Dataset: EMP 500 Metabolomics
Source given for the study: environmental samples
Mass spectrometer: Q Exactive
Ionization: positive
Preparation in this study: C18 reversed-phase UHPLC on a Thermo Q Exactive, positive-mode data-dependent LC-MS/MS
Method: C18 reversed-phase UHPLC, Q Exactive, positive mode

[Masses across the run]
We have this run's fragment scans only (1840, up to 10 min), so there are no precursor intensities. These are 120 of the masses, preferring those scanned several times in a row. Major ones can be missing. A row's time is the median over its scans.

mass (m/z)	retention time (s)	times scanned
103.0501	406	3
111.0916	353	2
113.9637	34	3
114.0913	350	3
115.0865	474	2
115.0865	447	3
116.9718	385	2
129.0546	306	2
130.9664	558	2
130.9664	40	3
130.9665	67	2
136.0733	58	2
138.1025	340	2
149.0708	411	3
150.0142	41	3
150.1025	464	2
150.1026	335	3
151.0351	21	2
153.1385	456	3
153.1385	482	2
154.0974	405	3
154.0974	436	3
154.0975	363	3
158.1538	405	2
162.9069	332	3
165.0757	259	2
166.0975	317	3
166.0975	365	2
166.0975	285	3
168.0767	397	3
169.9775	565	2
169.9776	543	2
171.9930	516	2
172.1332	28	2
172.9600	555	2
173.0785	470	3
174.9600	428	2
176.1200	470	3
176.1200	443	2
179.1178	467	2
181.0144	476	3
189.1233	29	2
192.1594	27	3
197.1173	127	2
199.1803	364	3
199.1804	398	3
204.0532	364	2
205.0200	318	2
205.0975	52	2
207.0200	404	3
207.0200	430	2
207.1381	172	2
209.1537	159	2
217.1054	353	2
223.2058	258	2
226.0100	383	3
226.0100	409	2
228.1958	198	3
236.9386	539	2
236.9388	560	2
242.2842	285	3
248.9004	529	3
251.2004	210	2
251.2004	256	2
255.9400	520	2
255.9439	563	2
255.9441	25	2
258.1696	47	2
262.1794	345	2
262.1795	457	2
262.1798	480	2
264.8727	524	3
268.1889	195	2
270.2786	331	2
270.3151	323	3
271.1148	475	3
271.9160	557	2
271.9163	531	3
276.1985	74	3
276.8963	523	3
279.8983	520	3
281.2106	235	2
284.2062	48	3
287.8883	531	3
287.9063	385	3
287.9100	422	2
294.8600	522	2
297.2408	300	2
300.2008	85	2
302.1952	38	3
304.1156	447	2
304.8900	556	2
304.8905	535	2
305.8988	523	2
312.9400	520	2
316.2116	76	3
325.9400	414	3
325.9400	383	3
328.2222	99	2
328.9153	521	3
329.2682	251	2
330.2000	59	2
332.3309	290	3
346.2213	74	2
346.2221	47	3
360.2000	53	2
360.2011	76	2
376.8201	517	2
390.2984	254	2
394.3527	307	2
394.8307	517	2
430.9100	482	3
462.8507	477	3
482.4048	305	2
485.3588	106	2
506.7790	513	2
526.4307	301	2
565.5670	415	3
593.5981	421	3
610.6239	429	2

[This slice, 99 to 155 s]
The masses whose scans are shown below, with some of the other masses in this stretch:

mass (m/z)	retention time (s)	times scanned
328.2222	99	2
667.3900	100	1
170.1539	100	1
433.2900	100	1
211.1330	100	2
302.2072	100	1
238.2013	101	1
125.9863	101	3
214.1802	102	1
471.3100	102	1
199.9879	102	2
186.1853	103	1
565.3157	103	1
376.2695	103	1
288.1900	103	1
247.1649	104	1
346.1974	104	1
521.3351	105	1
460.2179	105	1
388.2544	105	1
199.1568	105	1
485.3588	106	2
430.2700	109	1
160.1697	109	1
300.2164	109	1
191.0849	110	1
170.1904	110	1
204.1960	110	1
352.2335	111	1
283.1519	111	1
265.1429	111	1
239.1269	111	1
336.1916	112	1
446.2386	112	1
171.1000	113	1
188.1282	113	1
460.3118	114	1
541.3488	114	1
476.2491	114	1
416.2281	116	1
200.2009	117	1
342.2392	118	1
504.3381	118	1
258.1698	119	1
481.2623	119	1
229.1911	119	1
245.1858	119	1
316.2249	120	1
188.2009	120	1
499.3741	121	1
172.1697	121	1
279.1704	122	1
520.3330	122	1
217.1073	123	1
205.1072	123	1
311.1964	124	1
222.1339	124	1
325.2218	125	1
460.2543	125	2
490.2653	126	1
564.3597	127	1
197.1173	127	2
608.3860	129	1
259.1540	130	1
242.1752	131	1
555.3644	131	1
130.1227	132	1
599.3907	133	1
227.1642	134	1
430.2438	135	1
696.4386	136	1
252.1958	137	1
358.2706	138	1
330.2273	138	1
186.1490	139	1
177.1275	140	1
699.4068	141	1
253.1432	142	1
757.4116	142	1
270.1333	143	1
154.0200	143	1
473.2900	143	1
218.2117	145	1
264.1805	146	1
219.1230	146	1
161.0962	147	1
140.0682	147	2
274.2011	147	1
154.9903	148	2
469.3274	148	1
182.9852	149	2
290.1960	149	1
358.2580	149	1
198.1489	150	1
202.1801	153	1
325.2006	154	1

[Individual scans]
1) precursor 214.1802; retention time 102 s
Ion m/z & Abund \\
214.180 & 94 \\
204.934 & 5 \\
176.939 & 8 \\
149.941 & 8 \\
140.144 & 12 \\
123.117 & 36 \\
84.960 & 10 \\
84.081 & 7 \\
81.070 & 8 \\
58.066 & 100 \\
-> Likely formula C12H23NO2 ([M+H]+, ion C12H24NO2+).
Peaks: 58.066 C3H8N+; 81.070 C6H9+; 84.081 C5H10N+; 123.117 C9H15+ loss of C3H9NO2; 140.144 C9H18N+ loss of C3H6O2; 214.180 precursor
Chance of each structure for C12H23NO2 [M+H]+: 14% (2,2,6,6-tetramethylpiperidin-4-yl) propanoate, CCC(=O)OC1CC(C)(C)NC(C)(C)C1; 86% not listed

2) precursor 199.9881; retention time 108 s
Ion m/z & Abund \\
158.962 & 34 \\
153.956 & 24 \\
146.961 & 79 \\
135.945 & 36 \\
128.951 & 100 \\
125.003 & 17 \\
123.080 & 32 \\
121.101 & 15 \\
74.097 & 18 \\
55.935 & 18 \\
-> Likely inorganic or metal-containing ion.

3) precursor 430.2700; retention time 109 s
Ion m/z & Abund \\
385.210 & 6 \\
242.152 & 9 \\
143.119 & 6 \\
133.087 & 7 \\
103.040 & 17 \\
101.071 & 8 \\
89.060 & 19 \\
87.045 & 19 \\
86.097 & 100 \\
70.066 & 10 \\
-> Tentative composition C24H36N3O4+.
Peaks: 70.066 C4H8N+; 86.097 C5H12N+; 87.045 C4H7O2+; 101.071 C4H9N2O+; 103.040 C4H7O3+

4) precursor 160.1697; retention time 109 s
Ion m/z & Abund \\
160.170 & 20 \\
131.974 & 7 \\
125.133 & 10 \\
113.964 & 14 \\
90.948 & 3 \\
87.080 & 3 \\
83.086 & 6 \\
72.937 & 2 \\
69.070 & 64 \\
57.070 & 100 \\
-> Ion formula C9H22NO+; adduct and structure open.
Peaks: 57.070 C4H9+; 69.070 C5H9+; 83.086 C6H11+; 125.133 C9H17+ loss of H2O + NH3; 160.170 precursor

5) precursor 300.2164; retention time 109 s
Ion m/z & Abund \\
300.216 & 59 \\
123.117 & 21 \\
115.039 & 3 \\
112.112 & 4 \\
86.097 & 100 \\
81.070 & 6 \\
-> Ion formula C16H30NO4+; adduct and structure open.
Peaks: 81.070 C6H9+; 86.097 C5H12N+; 112.112 C7H14N+; 123.117 C9H15+; 300.216 precursor

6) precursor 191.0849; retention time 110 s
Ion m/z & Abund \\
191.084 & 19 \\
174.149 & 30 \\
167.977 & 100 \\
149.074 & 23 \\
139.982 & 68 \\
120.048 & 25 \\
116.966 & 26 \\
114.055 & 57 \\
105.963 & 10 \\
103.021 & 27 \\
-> Likely formula C7H14N2O2S ([M+H]+, ion C7H15N2O2S+). Much of the strong signal is not assigned to this ion.

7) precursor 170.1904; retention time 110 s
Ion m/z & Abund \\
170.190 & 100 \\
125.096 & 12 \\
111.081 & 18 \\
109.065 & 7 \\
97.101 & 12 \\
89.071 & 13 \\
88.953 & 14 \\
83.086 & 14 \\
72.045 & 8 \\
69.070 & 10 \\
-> Likely formula C11H23N ([M+H]+, ion C11H24N+).

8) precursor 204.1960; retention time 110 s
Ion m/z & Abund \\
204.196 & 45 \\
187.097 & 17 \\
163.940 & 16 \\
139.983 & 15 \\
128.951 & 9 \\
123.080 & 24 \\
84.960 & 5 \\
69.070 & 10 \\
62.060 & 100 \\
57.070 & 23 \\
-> Tentative composition C11H26NO2+.
Peaks: 57.070 C4H9+; 62.060 C2H8NO+; 69.070 C5H9+; 204.196 precursor

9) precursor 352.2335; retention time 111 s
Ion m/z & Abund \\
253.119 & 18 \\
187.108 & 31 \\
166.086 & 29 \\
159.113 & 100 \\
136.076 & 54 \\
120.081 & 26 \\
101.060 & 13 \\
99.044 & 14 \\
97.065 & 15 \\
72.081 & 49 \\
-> Ion formula C16H34NO7+; adduct and structure open. This scan alone may not settle the call.
Peaks: 97.065 C6H9O+; 99.044 C5H7O2+; 101.060 C5H9O2+; 166.086 C9H12NO2+

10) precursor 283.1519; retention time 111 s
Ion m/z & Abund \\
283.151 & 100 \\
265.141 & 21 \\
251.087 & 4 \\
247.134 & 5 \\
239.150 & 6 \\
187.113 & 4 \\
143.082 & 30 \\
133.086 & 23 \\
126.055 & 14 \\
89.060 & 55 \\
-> Tentative composition C13H24NaO5+. This scan alone may not settle the call.
Peaks: 89.060 C4H9O2+; 133.086 C6H13O3+; 187.113 C13H15O+; 265.141 C13H22NaO4+ loss of H2O; 283.151 precursor

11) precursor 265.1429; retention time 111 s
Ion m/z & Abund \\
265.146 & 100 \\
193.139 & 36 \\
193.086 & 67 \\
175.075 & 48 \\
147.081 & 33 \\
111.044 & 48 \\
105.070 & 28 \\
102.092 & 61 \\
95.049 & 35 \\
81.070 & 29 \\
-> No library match. No confident formula. Fragments with one fitting formula: 111.044 C6H7O2+, 105.070 C8H9+, 102.092 C5H12NO+, 95.049 C6H7O+, 81.070 C6H9+.

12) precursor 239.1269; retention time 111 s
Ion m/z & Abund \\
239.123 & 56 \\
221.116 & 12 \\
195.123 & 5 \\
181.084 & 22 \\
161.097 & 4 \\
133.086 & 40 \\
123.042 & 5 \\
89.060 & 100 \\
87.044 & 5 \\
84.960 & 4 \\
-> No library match. Ranked ion formulas (unconfirmed): C13H19O4+ 0.69. The first would be C13H18O4 as [M+H]+. Under C13H19O4+: fragment formulas: 161.097 C11H13O+, 133.086 C6H13O3+, 89.060 C4H9O2+, 87.044 C4H7O2+. Neutral losses: H2O to 221.116.

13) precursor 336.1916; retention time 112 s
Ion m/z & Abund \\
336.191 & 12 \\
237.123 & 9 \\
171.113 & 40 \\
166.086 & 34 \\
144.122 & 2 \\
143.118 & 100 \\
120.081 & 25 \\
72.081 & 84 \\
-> Tentatively Ala-Val-Phe, CC(N)C(=O)NC(C(=O)NC(Cc1ccccc1)C(=O)O)C(C)C or a related isomer (C17H25N3O4, [M+H]+).
Peaks: 72.081 C4H10N+; 120.081 C8H10N+; 143.118 C7H15N2O+; 166.086 C9H12NO2+; 171.113 C8H15N2O2+; 237.123 C12H17N2O3+ loss of C5H9NO; 336.191 precursor
Chance of each structure for C17H25N3O4 [M+H]+: 25% Ala-Val-Phe, CC(N)C(=O)NC(C(=O)NC(Cc1ccccc1)C(=O)O)C(C)C; 7% Val-Ala-Phe, CC(NC(=O)C(N)C(C)C)C(=O)NC(Cc1ccccc1)C(=O)O; 68% not listed

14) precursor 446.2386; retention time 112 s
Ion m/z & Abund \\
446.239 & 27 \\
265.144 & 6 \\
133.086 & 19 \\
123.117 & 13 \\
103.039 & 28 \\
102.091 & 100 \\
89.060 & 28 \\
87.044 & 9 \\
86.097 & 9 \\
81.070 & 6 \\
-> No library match. Ranked ion formulas (unconfirmed): C21H36NO9+ 0.84. Under C21H36NO9+: peaks explained: 265.144 C15H21O4+, 133.086 C6H13O3+, 123.117 C9H15+, 103.039 C4H7O3+, 89.060 C4H9O2+, 87.044 C4H7O2+, 81.070 C6H9+.

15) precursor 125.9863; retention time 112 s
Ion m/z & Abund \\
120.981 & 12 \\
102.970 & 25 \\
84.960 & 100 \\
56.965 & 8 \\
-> Probably not a sample metabolite as such: calcium adduct ion, CaC3H4NO2+.

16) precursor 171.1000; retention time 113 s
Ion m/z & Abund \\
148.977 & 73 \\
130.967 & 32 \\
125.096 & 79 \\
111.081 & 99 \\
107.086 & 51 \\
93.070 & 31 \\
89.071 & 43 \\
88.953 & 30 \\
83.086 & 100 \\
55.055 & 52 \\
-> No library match. No confident formula. Fragments with one fitting formula: 125.096 C8H13O+, 111.081 C7H11O+, 107.086 C8H11+, 93.070 C7H9+, 83.086 C6H11+.

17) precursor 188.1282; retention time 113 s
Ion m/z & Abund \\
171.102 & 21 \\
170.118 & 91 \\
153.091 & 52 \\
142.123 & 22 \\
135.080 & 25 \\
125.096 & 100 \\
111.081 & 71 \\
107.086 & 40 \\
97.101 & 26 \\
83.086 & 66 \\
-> Tentatively 9-amino-9-oxononanoic acid, NC(=O)CCCCCCCC(=O)O (C9H17NO3, [M+H]+). Class: Fatty Acyls.
Peaks: 83.086 C6H11+; 97.101 C7H13+ loss of C2H5NO3; 107.086 C8H11+; 111.081 C7H11O+ loss of C2H7NO2; 125.096 C8H13O+ loss of CH5NO2; 135.080 C9H11O+ loss of 2 H2O + NH3; 142.123 C8H16NO+ loss of CH2O2; 153.091 C9H13O2+ loss of H2O + NH3; 170.118 C9H16NO2+ loss of H2O; 171.102 C9H15O3+ loss of NH3
Chance of each structure for C9H17NO3 [M+H]+: 51% 9-amino-9-oxononanoic acid, NC(=O)CCCCCCCC(=O)O; 7% 8-amino-7-oxononanoic acid, CC(N)C(=O)CCCCCC(=O)O; 5% 8-amino-2-methyl-8-oxooctanoic acid, CC(CCCCCC(N)=O)C(=O)O; 37% not listed

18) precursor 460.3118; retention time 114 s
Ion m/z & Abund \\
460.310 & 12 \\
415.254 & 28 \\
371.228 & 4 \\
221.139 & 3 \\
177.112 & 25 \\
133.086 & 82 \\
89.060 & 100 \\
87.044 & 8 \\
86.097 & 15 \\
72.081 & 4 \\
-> Tentatively PEG-10EO, CCOCCOCCOCCOCCOCCOCCOCCOCCOCCO (C20H42O10, [M+NH4]+). Class: Organooxygen compounds.
Peaks: 87.044 C4H7O2+; 89.060 C4H9O2+; 133.086 C6H13O3+; 177.112 C8H17O4+; 415.254 C18H39O10+ loss of C2H7N; 460.310 precursor
Chance of each structure for C20H42O10 [M+NH4]+: 54% PEG-10EO, CCOCCOCCOCCOCCOCCOCCOCCOCCOCCO; 46% not listed

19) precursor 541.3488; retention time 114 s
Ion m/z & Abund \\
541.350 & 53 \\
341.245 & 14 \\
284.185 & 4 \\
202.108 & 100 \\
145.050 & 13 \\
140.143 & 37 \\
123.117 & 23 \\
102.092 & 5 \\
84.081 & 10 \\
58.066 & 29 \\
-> Likely formula C28H48N2O8 ([M+H]+, ion C28H49N2O8+).
Peaks: 58.066 C3H8N+; 84.081 C5H10N+; 102.092 C5H12NO+; 123.117 C9H15+; 140.143 C9H18N+; 145.050 C6H9O4+; 202.108 C9H16NO4+; 284.185 C15H26NO4+; 341.245 C18H33N2O4+; 541.350 precursor
Chance of each structure for C28H48N2O8 [M+H]+: 16% CC1(C)CC(OC(=O)CCC(=O)OCCOC(=O)CCC(=O)OC2CC(C)(C)NC(C)(C)C2)CC(C)(C)N1 (in silico); 84% not listed

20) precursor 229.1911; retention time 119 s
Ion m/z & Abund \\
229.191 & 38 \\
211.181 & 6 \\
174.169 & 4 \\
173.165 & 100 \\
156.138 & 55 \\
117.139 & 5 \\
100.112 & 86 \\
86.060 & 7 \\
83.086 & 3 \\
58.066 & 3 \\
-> Ion formula C12H25N2O2+; adduct and structure open.
Peaks: 86.060 C4H8NO+; 100.112 C6H14N+; 117.139 C6H17N2+; 156.138 C9H18NO+ loss of C3H7NO; 173.165 C9H21N2O+ loss of C3H4O; 211.181 C12H23N2O+ loss of H2O; 229.191 precursor

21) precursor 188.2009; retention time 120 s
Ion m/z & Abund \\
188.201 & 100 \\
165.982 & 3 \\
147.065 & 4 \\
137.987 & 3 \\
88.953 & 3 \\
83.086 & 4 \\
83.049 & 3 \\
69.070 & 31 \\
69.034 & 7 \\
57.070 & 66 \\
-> Ion formula C11H26NO+; adduct and structure open.
Peaks: 57.070 C4H9+; 69.070 C5H9+; 83.086 C6H11+; 188.201 precursor

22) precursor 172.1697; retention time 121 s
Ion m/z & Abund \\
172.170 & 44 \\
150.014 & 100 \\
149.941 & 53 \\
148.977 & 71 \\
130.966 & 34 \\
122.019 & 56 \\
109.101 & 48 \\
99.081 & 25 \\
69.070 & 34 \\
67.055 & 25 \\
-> Likely formula C10H21NO ([M+H]+, ion C10H22NO+). Much of the strong signal is not assigned to this ion.

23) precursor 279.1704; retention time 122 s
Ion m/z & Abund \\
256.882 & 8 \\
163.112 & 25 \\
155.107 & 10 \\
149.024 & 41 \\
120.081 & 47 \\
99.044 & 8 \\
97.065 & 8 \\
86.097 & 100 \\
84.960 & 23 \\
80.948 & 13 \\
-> Likely formula C15H22N2O3 ([M+H]+, ion C15H23N2O3+).
Peaks: 86.097 C5H12N+; 97.065 C6H9O+; 99.044 C5H7O2+; 120.081 C8H10N+; 149.024 C8H5O3+; 155.107 C9H15O2+; 163.112 C11H15O+
Chance of each structure for C15H22N2O3 [M+H]+: 17% H-Ile-Phe, CCC(C)C(N)C(=O)NC(Cc1ccccc1)C(=O)O; 6% H-Leu-Phe-OH, CC(C)CC(N)C(=O)NC(Cc1ccccc1)C(=O)O; 77% not listed

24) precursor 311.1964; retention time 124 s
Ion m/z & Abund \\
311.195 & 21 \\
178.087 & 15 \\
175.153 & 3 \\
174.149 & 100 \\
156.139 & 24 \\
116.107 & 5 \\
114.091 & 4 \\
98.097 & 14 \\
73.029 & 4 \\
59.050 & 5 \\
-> Tentative composition C16H27N2O4+.
Peaks: 59.050 C3H7O+; 98.097 C6H12N+; 116.107 C6H14NO+; 156.139 C9H18NO+; 174.149 C9H20NO2+; 178.087 C10H12NO2+; 311.195 precursor
Chance of each structure for C16H26N2O4 [M+H]+: 15% CC(O)CN(CC(C)O)CC(C)OC(=O)Nc1ccccc1 (in silico); 85% not listed

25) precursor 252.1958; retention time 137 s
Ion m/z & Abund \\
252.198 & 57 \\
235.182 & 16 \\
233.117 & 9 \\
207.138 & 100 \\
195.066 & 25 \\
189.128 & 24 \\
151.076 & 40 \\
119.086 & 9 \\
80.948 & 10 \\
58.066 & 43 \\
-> Ion formula C15H26NO2+; adduct and structure open.
Peaks: 58.066 C3H8N+; 119.086 C9H11+; 151.076 C9H11O2+; 189.128 C13H17O+; 207.138 C13H19O2+ loss of C2H7N; 252.198 precursor

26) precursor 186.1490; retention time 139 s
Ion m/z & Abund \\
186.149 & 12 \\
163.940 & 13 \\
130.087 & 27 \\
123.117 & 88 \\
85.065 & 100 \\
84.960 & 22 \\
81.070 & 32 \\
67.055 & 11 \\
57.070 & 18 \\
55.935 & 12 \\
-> Ion formula C10H20NO2+; adduct and structure open.
Peaks: 57.070 C4H9+; 67.055 C5H7+; 81.070 C6H9+; 85.065 C5H9O+; 123.117 C9H15+ loss of CH5NO2; 130.087 C6H12NO2+ loss of C4H8; 186.149 precursor

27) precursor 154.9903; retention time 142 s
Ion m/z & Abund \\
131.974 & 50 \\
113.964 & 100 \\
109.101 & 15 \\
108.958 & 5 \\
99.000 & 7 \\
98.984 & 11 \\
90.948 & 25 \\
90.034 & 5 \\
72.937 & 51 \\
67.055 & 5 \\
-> Likely inorganic or metal-containing ion.

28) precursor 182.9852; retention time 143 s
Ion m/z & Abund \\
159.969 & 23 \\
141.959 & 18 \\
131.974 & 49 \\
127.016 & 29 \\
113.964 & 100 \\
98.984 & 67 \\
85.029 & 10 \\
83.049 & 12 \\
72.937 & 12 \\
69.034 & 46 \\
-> Likely inorganic or metal-containing ion.

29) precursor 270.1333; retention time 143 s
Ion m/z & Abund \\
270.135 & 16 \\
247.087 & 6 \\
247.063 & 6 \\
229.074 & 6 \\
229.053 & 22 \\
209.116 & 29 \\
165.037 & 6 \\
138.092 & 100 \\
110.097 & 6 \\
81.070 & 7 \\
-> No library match. Ranked ion formulas (unconfirmed): C13H20NO5+ 0.48. Neutral losses: C5H8O4 to 138.092. Fragments with one fitting formula: 138.092 C8H12NO+, 110.097 C7H12N+, 81.070 C6H9+.

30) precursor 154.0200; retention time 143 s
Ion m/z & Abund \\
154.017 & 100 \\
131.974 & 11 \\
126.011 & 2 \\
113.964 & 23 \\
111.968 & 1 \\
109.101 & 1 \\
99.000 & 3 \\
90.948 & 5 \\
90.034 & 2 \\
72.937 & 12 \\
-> Likely inorganic or metal-containing ion.

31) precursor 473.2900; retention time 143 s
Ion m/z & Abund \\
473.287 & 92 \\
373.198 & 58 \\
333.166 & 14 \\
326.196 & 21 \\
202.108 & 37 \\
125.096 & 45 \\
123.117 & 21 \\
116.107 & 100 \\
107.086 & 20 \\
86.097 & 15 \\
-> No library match. No confident formula. Fragments with one fitting formula: 125.096 C8H13O+, 123.117 C9H15+, 116.107 C6H14NO+, 107.086 C8H11+, 86.097 C5H12N+. Commonly read as 86.097 (leucine or isoleucine immonium), though other structures fit.

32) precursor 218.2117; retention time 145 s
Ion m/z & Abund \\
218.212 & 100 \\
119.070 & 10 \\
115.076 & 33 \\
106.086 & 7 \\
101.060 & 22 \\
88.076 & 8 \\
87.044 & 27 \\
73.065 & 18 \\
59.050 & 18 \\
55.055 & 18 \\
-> Ion formula C12H28NO2+; adduct and structure open. Class: Fatty Acyls.
Peaks: 55.055 C4H7+; 59.050 C3H7O+; 73.065 C4H9O+; 87.044 C4H7O2+; 101.060 C5H9O2+; 115.076 C6H11O2+; 218.212 precursor

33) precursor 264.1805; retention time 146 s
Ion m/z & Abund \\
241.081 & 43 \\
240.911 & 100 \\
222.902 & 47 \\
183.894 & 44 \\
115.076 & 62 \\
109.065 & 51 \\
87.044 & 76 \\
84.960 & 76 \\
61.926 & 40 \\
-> Ion formula C12H26NO5+; adduct and structure open. This scan alone may not settle the call.

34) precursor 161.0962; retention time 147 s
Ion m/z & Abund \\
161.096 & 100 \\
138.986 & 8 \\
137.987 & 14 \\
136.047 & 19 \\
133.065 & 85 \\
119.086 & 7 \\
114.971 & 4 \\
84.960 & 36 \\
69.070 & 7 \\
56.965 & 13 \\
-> Ion formula C11H13O+; adduct and structure open.
Peaks: 69.070 C5H9+ loss of C6H4O; 119.086 C9H11+ loss of C2H2O; 133.065 C9H9O+ loss of C2H4; 161.096 precursor
Chance of each structure for C11H14O2 [M+H-H2O]+: 17% Ethyl 3-phenylpropionate, CCOC(=O)CCc1ccccc1; 83% not listed

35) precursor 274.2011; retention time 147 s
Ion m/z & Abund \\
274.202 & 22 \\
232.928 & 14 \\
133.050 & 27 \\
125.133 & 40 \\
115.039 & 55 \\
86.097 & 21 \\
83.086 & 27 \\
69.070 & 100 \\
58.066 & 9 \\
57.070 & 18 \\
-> Ion formula C14H28NO4+; adduct and structure open.
Peaks: 57.070 C4H9+; 69.070 C5H9+; 83.086 C6H11+; 115.039 C5H7O3+; 125.133 C9H17+; 133.050 C5H9O4+; 274.202 precursor

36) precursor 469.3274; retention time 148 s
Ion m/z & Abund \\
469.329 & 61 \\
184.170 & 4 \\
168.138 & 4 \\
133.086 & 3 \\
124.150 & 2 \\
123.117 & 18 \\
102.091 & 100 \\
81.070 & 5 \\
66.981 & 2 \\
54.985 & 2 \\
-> Tentative composition C25H45N2O6+.
Peaks: 81.070 C6H9+; 102.091 C5H12NO+; 123.117 C9H15+; 469.329 precursor

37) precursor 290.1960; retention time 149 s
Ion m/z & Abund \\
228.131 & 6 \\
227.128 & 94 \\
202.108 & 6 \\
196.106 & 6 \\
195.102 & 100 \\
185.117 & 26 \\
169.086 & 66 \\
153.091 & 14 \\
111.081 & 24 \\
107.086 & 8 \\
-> Tentative composition C14H28NO5+.
Peaks: 107.086 C8H11+; 111.081 C7H11O+; 153.091 C9H13O2+; 185.117 C10H17O3+; 195.102 C11H15O3+; 202.108 C9H16NO4+ loss of C5H12O; 227.128 C12H19O4+

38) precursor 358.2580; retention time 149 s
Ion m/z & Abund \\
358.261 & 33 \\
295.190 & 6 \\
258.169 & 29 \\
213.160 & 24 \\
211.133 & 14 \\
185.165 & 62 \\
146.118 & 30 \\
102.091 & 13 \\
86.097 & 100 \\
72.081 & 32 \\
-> Tentative composition C19H36NO5+. This scan alone may not settle the call.
Peaks: 72.081 C4H10N+; 86.097 C5H12N+; 102.091 C5H12NO+; 146.118 C7H16NO2+; 211.133 C12H19O3+; 295.190 C17H27O4+; 358.261 precursor

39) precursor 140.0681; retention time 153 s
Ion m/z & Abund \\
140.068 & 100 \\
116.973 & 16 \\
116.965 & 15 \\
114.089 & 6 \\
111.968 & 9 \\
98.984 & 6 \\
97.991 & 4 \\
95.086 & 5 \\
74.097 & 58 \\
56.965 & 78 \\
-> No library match. No confident formula.

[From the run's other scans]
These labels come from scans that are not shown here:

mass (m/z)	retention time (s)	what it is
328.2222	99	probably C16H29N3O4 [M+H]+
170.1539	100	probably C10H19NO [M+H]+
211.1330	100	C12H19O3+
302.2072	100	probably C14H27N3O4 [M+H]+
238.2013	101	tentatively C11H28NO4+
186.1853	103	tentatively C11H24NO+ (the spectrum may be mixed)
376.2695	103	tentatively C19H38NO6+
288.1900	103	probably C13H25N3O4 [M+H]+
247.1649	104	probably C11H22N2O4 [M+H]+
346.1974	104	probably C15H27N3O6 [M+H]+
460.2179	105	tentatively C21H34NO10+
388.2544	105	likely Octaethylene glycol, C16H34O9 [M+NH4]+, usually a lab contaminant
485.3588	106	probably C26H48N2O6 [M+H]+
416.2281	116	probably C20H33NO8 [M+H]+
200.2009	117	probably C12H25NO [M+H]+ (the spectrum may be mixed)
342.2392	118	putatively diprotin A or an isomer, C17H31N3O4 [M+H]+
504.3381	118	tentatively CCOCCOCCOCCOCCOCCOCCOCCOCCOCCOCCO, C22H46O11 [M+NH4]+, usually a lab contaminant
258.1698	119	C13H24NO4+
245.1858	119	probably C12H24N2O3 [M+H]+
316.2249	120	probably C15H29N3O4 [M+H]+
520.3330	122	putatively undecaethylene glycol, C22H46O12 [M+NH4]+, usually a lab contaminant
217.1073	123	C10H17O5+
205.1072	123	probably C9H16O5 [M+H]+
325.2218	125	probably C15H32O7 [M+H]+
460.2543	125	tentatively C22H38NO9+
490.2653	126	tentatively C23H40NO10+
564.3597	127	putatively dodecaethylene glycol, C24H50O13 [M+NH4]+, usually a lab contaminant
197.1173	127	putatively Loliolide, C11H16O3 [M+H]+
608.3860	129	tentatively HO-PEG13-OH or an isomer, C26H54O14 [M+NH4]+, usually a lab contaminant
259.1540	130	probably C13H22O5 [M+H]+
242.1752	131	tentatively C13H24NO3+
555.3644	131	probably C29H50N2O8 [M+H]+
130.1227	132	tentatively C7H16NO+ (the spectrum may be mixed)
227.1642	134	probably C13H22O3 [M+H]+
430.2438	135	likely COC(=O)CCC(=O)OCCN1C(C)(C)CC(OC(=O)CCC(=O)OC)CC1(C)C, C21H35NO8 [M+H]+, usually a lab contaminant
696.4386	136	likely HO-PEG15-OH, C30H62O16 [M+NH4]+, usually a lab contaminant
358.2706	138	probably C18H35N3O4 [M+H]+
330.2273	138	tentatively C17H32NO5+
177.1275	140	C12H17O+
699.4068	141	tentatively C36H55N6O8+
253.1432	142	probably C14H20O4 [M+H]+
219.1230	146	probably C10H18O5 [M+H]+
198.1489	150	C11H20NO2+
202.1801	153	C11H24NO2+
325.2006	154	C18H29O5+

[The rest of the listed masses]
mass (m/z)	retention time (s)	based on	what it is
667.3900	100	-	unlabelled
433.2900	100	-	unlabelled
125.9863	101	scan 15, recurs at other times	probably a calcium adduct ion (perhaps background, or a peak's tail)
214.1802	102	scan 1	probably C12H23NO2 [M+H]+
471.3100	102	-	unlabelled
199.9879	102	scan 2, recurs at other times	probably an inorganic or metal-containing ion (perhaps background, or a peak's tail)
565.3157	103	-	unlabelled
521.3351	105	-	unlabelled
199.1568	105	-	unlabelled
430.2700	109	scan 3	tentatively C24H36N3O4+
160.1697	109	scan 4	C9H22NO+
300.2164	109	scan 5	C16H30NO4+
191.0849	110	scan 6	probably C7H14N2O2S [M+H]+ (the spectrum may be mixed)
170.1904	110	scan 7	probably C11H23N [M+H]+
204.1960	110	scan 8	tentatively C11H26NO2+
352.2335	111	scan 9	probably C16H34NO7+
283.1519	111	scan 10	tentatively C13H24NaO5+
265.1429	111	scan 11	unlabelled
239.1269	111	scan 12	unlabelled
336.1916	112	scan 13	tentatively Ala-Val-Phe or an isomer, C17H25N3O4 [M+H]+
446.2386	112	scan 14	unlabelled
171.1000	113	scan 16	unlabelled
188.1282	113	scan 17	tentatively 9-amino-9-oxononanoic acid, C9H17NO3 [M+H]+
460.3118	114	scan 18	tentatively PEG-10EO, C20H42O10 [M+NH4]+, usually a lab contaminant
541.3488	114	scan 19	probably C28H48N2O8 [M+H]+
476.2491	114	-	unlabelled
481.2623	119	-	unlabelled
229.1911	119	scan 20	C12H25N2O2+
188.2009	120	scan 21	C11H26NO+
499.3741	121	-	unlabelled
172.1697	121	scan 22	probably C10H21NO [M+H]+ (the spectrum may be mixed)
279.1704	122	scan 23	probably C15H22N2O3 [M+H]+
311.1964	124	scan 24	tentatively C16H27N2O4+
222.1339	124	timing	probably [M+NH4]+ of the molecule that gives 205.1072 (C9H16O5)
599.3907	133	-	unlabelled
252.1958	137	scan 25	C15H26NO2+
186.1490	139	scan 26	C10H20NO2+
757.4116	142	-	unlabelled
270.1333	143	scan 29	unlabelled
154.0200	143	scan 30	probably an inorganic or metal-containing ion
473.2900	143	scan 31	unlabelled
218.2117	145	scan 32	C12H28NO2+
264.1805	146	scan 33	probably C12H26NO5+
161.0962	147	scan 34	C11H13O+
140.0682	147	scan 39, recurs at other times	unlabelled (perhaps background, or a peak's tail)
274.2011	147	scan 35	C14H28NO4+
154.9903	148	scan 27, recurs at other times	probably an inorganic or metal-containing ion (perhaps background, or a peak's tail)
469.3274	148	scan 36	tentatively C25H45N2O6+
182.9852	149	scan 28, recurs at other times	probably an inorganic or metal-containing ion (perhaps background, or a peak's tail)
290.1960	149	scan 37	tentatively C14H28NO5+
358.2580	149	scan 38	tentatively C19H36NO5+

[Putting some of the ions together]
- At 123 s, 2 masses probably come from one molecule, C9H16O5: 205.1072 [M+H]+ and 222.1339 [M+NH4]+.